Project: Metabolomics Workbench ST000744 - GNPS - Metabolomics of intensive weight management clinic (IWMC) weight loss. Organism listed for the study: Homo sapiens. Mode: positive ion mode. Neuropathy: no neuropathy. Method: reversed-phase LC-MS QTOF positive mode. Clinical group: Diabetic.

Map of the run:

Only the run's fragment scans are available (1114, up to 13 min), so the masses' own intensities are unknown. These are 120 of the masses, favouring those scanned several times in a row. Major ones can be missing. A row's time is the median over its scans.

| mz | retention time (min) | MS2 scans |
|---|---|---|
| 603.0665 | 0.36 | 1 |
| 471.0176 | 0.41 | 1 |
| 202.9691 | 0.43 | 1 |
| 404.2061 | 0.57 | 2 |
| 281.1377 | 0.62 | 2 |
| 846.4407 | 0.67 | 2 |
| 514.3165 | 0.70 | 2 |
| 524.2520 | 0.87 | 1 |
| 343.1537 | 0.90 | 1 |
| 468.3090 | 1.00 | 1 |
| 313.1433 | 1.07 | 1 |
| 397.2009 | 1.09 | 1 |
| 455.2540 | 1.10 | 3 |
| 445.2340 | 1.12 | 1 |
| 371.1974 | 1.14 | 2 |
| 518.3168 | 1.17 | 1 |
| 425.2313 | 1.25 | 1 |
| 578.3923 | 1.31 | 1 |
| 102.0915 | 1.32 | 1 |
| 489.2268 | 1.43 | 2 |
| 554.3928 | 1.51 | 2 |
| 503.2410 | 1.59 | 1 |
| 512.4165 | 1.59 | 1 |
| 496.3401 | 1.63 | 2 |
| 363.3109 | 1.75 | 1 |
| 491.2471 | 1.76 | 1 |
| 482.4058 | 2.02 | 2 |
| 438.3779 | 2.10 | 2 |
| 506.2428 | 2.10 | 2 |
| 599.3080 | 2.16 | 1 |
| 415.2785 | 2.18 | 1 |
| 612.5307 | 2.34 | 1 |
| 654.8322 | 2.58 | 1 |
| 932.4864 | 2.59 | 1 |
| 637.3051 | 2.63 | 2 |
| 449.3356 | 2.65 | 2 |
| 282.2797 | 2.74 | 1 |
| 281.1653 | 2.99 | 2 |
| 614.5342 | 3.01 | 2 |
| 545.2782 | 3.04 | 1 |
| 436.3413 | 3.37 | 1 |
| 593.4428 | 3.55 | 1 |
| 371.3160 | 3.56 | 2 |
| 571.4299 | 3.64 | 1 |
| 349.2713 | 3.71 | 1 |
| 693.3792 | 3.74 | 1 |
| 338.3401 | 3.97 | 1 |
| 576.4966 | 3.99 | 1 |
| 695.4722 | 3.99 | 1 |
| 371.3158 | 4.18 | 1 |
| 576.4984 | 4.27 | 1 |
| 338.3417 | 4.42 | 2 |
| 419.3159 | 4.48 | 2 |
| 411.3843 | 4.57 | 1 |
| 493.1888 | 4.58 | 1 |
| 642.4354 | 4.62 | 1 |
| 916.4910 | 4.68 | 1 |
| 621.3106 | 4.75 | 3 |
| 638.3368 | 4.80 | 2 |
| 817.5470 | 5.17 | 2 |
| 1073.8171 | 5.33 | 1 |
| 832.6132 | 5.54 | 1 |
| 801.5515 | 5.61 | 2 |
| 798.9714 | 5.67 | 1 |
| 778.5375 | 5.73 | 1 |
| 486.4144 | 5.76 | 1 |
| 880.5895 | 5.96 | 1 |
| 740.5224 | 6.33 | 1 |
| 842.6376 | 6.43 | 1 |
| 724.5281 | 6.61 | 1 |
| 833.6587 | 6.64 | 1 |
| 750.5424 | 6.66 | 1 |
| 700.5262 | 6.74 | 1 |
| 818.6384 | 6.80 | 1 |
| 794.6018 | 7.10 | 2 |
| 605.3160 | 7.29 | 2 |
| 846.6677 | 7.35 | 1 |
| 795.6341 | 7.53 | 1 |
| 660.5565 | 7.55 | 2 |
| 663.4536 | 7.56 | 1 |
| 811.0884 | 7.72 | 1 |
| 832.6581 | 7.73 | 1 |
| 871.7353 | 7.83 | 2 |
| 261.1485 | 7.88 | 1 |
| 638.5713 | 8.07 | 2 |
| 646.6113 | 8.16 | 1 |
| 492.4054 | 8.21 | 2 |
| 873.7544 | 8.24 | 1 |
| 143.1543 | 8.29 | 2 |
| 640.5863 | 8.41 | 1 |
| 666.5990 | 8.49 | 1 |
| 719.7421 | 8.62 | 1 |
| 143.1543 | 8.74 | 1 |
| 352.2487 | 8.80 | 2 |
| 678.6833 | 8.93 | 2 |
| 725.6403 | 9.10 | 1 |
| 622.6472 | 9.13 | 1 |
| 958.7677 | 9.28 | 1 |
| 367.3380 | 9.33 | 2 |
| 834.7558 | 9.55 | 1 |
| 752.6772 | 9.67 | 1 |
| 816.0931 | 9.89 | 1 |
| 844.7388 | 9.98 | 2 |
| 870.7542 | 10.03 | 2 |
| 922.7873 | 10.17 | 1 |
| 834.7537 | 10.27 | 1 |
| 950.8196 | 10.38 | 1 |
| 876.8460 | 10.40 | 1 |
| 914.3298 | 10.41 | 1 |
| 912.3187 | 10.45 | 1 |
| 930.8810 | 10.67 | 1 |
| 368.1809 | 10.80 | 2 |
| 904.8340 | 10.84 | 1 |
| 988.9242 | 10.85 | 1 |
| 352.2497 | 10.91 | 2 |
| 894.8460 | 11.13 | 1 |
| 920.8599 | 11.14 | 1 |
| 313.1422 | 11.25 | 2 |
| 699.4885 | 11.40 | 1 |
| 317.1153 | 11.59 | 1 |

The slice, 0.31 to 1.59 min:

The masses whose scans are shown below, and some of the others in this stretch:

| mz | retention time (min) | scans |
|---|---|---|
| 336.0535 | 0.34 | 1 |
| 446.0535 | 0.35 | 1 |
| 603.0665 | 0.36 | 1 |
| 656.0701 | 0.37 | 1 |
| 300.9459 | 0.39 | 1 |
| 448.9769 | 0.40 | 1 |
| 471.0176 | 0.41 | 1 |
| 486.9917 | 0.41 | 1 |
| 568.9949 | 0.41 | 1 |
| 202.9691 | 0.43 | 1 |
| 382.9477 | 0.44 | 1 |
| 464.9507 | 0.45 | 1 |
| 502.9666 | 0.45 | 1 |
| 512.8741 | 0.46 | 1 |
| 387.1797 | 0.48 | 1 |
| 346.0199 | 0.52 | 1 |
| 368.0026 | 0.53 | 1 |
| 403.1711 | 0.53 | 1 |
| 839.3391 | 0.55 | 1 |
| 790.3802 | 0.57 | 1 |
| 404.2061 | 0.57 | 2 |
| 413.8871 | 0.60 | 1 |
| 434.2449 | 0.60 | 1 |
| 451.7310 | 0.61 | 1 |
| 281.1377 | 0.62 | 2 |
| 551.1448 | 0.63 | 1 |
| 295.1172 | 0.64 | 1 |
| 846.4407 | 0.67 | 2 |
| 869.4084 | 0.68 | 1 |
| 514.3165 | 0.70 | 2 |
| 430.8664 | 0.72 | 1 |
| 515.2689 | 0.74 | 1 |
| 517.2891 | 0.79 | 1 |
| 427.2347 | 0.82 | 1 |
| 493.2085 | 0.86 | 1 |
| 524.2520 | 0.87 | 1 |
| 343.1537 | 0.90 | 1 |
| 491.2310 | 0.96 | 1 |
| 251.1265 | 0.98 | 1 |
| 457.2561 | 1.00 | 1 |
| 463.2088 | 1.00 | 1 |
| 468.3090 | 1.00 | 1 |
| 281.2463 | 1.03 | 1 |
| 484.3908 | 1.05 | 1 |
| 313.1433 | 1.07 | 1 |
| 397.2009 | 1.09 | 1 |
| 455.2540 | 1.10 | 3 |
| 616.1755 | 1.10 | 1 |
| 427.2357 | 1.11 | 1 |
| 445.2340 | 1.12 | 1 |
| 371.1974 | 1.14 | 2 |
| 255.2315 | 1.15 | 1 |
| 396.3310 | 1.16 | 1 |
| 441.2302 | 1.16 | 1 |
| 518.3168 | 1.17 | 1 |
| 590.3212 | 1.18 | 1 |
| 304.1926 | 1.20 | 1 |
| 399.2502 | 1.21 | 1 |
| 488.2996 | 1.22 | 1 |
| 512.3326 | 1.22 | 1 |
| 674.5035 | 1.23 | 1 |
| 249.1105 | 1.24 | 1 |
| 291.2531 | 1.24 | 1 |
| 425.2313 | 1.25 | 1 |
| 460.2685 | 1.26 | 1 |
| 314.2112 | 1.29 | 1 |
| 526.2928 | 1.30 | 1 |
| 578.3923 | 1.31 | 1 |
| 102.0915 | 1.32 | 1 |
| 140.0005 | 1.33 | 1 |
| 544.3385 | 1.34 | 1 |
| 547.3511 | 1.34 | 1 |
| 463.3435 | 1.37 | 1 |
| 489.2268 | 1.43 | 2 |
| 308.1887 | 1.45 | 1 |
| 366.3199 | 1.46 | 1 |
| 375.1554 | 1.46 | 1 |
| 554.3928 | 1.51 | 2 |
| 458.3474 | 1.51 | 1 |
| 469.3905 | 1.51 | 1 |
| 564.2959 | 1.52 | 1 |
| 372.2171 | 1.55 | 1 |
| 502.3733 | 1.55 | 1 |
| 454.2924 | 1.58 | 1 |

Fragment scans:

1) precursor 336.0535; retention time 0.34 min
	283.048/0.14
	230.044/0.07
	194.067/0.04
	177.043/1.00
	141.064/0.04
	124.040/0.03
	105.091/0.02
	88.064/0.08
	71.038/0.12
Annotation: Likely metal adduct ion.

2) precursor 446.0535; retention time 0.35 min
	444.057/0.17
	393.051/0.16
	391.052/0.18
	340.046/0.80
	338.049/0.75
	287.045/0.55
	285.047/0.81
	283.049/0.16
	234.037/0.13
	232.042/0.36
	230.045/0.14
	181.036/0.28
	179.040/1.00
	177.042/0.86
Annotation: Likely inorganic or metal-containing ion. This scan alone may not settle the call.

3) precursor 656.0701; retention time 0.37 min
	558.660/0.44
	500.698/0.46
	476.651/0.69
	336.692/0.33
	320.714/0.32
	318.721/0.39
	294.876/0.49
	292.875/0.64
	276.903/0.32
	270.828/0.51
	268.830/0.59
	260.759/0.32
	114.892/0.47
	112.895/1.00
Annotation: Likely inorganic or metal-containing ion.

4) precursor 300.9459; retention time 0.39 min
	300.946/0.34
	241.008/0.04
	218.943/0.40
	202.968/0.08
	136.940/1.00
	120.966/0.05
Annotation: Likely inorganic or metal-containing ion.

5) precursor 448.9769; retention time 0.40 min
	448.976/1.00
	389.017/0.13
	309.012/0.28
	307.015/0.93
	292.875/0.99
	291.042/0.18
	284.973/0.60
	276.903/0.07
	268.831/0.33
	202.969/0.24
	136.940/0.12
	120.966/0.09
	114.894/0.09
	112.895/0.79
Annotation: Likely inorganic or metal-containing ion.

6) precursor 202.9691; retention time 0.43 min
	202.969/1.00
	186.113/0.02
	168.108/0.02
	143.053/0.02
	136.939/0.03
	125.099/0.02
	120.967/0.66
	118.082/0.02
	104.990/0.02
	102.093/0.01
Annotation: Reads as salt cluster ion (C4H6O4Na2K+).

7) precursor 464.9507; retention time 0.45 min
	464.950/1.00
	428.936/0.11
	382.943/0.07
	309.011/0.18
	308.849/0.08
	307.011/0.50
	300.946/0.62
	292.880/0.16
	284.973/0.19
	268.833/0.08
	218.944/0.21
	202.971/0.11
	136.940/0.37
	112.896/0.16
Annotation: Likely inorganic or metal-containing ion.

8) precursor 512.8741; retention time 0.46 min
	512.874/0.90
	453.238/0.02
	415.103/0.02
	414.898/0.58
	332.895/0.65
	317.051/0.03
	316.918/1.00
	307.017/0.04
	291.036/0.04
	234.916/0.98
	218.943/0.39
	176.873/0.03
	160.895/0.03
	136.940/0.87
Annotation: Likely inorganic or metal-containing ion.

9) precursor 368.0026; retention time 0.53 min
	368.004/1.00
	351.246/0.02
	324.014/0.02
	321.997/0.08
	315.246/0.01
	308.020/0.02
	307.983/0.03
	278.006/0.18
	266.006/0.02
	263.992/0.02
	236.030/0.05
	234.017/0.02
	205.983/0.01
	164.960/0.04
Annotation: Losses from the precursor: CH2O2 to 321.997. Formula: undetermined. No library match.

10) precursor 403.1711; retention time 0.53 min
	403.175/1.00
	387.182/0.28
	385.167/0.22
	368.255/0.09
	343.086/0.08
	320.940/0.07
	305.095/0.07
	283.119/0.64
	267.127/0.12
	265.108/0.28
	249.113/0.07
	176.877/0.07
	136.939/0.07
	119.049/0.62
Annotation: Formula: undetermined. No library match.

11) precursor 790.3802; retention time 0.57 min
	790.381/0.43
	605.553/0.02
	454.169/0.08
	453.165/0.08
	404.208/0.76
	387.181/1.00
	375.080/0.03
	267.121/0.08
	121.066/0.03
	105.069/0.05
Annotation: C44H56NO12+; most likely C22H26O6 as [2M+NH4]+. No structure assigned. Another ion of the same compound would help confirm this.
Peak assignments: 790.381 = C44H56NO12+ (precursor); 454.169 = C21H28NO10+; 404.208 = C22H30NO6+; 387.181 = C22H27O6+; 267.121 = C14H19O5+; 105.069 = C8H9+

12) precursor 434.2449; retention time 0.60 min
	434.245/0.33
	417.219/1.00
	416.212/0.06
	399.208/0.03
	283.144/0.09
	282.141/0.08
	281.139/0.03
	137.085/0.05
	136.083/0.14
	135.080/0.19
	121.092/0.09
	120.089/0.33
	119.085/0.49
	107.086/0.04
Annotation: Losses from the precursor: NH3 to 417.219. Low-mass fragments fit 119.085 C9H11+. Formula: undetermined. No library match.

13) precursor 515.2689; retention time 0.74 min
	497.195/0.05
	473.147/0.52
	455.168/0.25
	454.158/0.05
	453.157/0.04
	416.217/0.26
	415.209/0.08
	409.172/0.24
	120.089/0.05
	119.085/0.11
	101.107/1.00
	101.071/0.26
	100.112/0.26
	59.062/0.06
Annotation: Low-mass fragments fit 119.085 C9H11+, 101.107 C5H13N2+, 101.071 C4H9N2O+, 100.112 C6H14N+. Formula: undetermined. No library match.

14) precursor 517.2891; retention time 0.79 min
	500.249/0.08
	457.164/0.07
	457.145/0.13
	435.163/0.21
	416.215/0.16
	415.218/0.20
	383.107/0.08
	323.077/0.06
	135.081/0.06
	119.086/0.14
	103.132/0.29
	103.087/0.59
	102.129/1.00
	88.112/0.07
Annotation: Low-mass fragments fit 119.086 C9H11+, 103.087 C4H11N2O+, 102.129 C6H16N+, 88.112 C5H14N+. Formula: undetermined. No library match.

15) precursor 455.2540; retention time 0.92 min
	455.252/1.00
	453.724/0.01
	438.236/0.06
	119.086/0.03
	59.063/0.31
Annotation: Best ion formula, uncertain: C26H35N2O5+. Another ion of the same compound would help confirm this.

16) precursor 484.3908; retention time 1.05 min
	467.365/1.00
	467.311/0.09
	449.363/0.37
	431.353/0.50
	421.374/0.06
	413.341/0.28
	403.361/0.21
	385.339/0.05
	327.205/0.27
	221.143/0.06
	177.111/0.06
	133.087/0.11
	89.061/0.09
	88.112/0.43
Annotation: Losses from the precursor: NH3 to 467.365. Low-mass fragments fit 133.087 C6H13O3+, 88.112 C5H14N+. Candidate ion formulas, none certain: C27H54N3O2S+, score 0.18. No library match.

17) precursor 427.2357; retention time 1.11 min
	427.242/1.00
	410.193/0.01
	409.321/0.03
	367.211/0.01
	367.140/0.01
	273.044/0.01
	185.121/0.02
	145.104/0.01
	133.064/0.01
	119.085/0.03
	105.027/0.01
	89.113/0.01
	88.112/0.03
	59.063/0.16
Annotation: Low-mass fragments fit 119.085 C9H11+, 88.112 C5H14N+. Formula: undetermined. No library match.

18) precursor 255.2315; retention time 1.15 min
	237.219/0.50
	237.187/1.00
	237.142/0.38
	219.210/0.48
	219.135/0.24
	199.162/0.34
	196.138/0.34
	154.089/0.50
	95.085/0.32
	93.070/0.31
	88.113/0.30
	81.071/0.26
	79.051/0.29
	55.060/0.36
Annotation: Losses from the precursor: 2 H2O to 219.210. Low-mass fragments fit 95.085 C7H11+. Formula: undetermined. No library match.

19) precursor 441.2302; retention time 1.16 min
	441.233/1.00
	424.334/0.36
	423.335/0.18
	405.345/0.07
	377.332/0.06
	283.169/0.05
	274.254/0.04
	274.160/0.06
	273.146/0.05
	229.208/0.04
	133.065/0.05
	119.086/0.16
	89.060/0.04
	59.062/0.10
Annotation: Low-mass fragments fit 119.086 C9H11+, 89.060 C4H9O2+. Formula: undetermined. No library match.

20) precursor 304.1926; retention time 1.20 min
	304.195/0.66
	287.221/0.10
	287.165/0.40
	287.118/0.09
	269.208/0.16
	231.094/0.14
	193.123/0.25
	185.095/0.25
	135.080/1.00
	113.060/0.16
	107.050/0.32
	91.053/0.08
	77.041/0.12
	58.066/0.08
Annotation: Low-mass fragments fit 113.060 C6H9O2+, 107.050 C7H7O+, 91.053 C7H7+, 58.066 C3H8N+. Formula: undetermined. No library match.

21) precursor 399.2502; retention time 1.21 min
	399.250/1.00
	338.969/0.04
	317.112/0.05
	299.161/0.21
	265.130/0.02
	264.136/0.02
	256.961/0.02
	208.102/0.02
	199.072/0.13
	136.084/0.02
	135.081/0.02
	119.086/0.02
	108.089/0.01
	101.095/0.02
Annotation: Tentatively Tri(butoxyethyl)phosphate, CCCCOCCOP(=O)(OCCOCCCC)OCCOCCCC (C18H39O7P, [M+H]+). Likely class: Organic phosphoric acids and derivatives.
Peak assignments: 399.250 = C18H40O7P+ (precursor); 299.161 = C12H28O6P+; 199.072 = C6H16O5P+; 135.081 = C9H11O+; 119.086 = C9H11+; 101.095 = C6H13O+
Possible structures for C18H39O7P [M+H]+ (probability): 0.68 Tri(butoxyethyl)phosphate, CCCCOCCOP(=O)(OCCOCCCC)OCCOCCCC; 0.07 tris[1-(2-methylpropoxy)ethyl] phosphate, CC(C)COC(C)OP(=O)(OC(C)OCC(C)C)OC(C)OCC(C)C; 0.25 none of these

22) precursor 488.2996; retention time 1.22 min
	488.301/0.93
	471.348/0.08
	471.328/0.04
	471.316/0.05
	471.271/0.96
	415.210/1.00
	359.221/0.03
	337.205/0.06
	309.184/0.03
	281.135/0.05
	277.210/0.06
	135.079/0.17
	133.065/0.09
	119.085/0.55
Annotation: Low-mass fragments fit 119.085 C9H11+. Formula: undetermined. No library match.

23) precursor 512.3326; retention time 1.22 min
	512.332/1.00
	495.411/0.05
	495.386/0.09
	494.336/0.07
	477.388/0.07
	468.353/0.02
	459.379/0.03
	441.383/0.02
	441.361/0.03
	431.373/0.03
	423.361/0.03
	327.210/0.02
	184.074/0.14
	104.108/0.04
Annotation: Best ion formula, uncertain: C24H51NO8P+. This scan alone may not settle the call.

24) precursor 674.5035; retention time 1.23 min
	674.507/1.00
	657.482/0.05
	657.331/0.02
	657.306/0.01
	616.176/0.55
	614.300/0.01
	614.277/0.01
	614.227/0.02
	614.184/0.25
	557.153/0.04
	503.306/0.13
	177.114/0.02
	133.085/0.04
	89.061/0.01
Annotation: Best ion formula, uncertain: C33H72NO12+. This spectrum alone may not be enough to confirm it.

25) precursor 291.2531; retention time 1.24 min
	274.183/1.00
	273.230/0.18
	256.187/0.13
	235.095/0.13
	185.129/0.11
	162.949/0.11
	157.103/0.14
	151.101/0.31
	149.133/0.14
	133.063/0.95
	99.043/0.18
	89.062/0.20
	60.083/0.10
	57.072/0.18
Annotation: Best ion formula, uncertain: C16H35O4+. This spectrum alone may not be enough to confirm it.

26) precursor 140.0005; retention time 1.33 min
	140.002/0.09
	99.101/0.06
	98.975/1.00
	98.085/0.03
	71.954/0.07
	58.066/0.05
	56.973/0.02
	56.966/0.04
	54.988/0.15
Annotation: Likely inorganic or metal-containing ion.

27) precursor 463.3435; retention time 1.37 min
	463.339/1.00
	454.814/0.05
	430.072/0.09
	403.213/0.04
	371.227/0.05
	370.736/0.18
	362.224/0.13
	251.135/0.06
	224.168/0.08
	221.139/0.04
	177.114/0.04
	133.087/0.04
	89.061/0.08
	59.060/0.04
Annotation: Low-mass fragments fit 133.087 C6H13O3+, 59.060 C2H7N2+. Possible markers: 133.087 (polyethylene glycol unit). Formula: undetermined. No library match.

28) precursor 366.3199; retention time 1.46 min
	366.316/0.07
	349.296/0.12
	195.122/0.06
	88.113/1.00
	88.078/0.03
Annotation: Best ion formula, uncertain: C19H44NO5+.
Peak assignments: 349.296 = C19H41O5+ loss of NH3

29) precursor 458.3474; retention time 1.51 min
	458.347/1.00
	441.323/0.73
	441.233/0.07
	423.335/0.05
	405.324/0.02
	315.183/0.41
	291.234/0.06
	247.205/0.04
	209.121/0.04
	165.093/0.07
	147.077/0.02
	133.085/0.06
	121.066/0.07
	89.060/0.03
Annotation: Best ion formula, uncertain: C25H48NO6+. This spectrum alone may not be enough to confirm it.
Peak assignments: 458.347 = C25H48NO6+ (precursor); 441.323 = C25H45O6+ loss of NH3; 247.205 = C17H27O+
Possible structures for C25H44O6 [M+NH4]+ (probability): 0.17 CCCCCCCCCc1ccc(OCCOCCOCCOCCOCCO)cc1; 0.83 none of these

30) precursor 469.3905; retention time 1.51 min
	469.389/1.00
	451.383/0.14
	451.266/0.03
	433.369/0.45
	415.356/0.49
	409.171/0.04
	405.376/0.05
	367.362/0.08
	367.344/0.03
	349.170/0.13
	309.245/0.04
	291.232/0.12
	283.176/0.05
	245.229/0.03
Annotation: Best ion formula, uncertain: C28H53O5+. This scan alone may not settle the call.
Peak assignments: 469.389 = C28H53O5+ (precursor); 433.369 = C28H49O3+ loss of 2 H2O; 415.356 = C28H47O2+ loss of 3 H2O

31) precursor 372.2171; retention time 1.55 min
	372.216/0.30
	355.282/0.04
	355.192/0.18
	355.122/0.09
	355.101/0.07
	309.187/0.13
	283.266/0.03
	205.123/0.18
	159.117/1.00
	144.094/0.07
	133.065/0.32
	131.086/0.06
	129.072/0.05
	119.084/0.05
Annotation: Losses from the precursor: NH3 to 355.192. Low-mass fragments fit 159.117 C12H15+, 131.086 C10H11+. Formula: undetermined. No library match.

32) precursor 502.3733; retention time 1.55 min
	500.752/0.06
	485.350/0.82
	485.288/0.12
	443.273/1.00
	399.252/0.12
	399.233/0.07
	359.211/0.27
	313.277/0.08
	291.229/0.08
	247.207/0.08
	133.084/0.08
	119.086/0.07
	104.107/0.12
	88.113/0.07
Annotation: Best ion formula, uncertain: C27H52NO7+. This scan alone may not settle the call.

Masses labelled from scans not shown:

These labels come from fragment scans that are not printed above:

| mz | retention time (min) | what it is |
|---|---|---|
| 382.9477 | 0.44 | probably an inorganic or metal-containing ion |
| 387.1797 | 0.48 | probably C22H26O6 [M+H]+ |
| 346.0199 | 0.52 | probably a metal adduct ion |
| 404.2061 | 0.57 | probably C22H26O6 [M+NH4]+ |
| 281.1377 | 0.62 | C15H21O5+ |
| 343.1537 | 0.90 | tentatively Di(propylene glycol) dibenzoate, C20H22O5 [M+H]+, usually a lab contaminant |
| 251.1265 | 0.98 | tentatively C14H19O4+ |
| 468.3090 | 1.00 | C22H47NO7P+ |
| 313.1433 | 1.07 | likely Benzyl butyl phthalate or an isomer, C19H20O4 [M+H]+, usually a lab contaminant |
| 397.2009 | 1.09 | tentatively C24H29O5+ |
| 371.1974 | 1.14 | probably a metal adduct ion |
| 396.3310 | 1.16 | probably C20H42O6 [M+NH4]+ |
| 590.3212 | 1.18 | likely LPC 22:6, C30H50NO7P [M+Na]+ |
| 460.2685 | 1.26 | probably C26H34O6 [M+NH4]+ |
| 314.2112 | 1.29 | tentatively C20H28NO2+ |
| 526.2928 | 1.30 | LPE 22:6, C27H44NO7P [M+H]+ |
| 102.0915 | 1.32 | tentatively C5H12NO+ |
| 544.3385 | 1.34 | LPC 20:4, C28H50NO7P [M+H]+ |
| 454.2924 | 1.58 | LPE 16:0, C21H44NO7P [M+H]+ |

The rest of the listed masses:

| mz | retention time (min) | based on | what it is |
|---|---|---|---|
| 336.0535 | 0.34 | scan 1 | probably a metal adduct ion |
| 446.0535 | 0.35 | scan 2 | probably an inorganic or metal-containing ion |
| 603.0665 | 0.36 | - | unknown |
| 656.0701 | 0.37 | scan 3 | probably an inorganic or metal-containing ion |
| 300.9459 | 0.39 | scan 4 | probably an inorganic or metal-containing ion |
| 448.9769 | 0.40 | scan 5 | probably an inorganic or metal-containing ion |
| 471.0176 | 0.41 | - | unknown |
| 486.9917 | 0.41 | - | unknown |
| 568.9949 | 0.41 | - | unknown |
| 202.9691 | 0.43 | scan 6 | probably a salt cluster ion |
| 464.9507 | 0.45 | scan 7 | probably an inorganic or metal-containing ion |
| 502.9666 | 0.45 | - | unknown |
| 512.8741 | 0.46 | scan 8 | probably an inorganic or metal-containing ion |
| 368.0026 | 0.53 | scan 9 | unknown |
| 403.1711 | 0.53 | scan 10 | unknown |
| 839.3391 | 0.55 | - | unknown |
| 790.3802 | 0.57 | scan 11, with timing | probably [2M+NH4]+ of the molecule that gives 404.2061 (C22H26O6) |
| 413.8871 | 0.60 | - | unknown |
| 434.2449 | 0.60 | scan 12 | unknown |
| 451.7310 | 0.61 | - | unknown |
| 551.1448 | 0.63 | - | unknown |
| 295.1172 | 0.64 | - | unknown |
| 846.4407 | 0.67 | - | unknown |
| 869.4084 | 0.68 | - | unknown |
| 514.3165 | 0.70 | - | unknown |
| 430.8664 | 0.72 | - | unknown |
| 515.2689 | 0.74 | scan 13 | unknown |
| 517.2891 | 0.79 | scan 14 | unknown |
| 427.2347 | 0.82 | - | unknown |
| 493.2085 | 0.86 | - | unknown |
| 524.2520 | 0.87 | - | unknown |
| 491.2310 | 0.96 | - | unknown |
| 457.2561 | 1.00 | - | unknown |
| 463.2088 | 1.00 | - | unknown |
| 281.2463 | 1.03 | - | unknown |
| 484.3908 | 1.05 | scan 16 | unknown |
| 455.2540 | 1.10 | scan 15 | tentatively C26H35N2O5+ |
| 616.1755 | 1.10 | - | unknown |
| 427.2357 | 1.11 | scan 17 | unknown |
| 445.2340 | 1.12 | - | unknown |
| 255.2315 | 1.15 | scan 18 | unknown |
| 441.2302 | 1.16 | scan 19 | unknown |
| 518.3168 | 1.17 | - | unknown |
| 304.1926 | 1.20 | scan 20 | unknown |
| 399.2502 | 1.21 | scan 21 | tentatively Tri(butoxyethyl)phosphate, C18H39O7P [M+H]+, usually a lab contaminant |
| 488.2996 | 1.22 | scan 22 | unknown |
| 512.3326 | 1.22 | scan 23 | tentatively C24H51NO8P+ |
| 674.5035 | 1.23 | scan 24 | tentatively C33H72NO12+ |
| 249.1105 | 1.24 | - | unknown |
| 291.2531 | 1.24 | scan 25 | tentatively C16H35O4+ |
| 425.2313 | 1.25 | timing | probably [M+H-H2O]+ of the molecule that gives 460.2685 (C26H34O6) |
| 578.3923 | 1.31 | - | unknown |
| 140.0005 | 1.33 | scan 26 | probably an inorganic or metal-containing ion |
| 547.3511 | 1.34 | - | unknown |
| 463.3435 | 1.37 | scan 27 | unknown |
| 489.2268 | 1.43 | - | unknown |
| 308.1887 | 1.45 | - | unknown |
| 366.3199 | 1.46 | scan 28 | tentatively C19H44NO5+ |
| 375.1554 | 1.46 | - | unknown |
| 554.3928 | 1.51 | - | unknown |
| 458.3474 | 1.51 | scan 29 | tentatively C25H48NO6+ |
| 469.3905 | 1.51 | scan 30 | tentatively C28H53O5+ |
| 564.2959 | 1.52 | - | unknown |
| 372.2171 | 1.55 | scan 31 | unknown |
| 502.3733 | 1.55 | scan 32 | tentatively C27H52NO7+ |

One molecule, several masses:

- At 0.57 min, 2 masses probably come from one molecule, C22H26O6: 404.2061 [M+NH4]+ and 790.3802 [2M+NH4]+.
- At 1.26 min, 2 masses probably come from one molecule, C26H34O6: 460.2685 [M+NH4]+ and 425.2313 [M+H-H2O]+.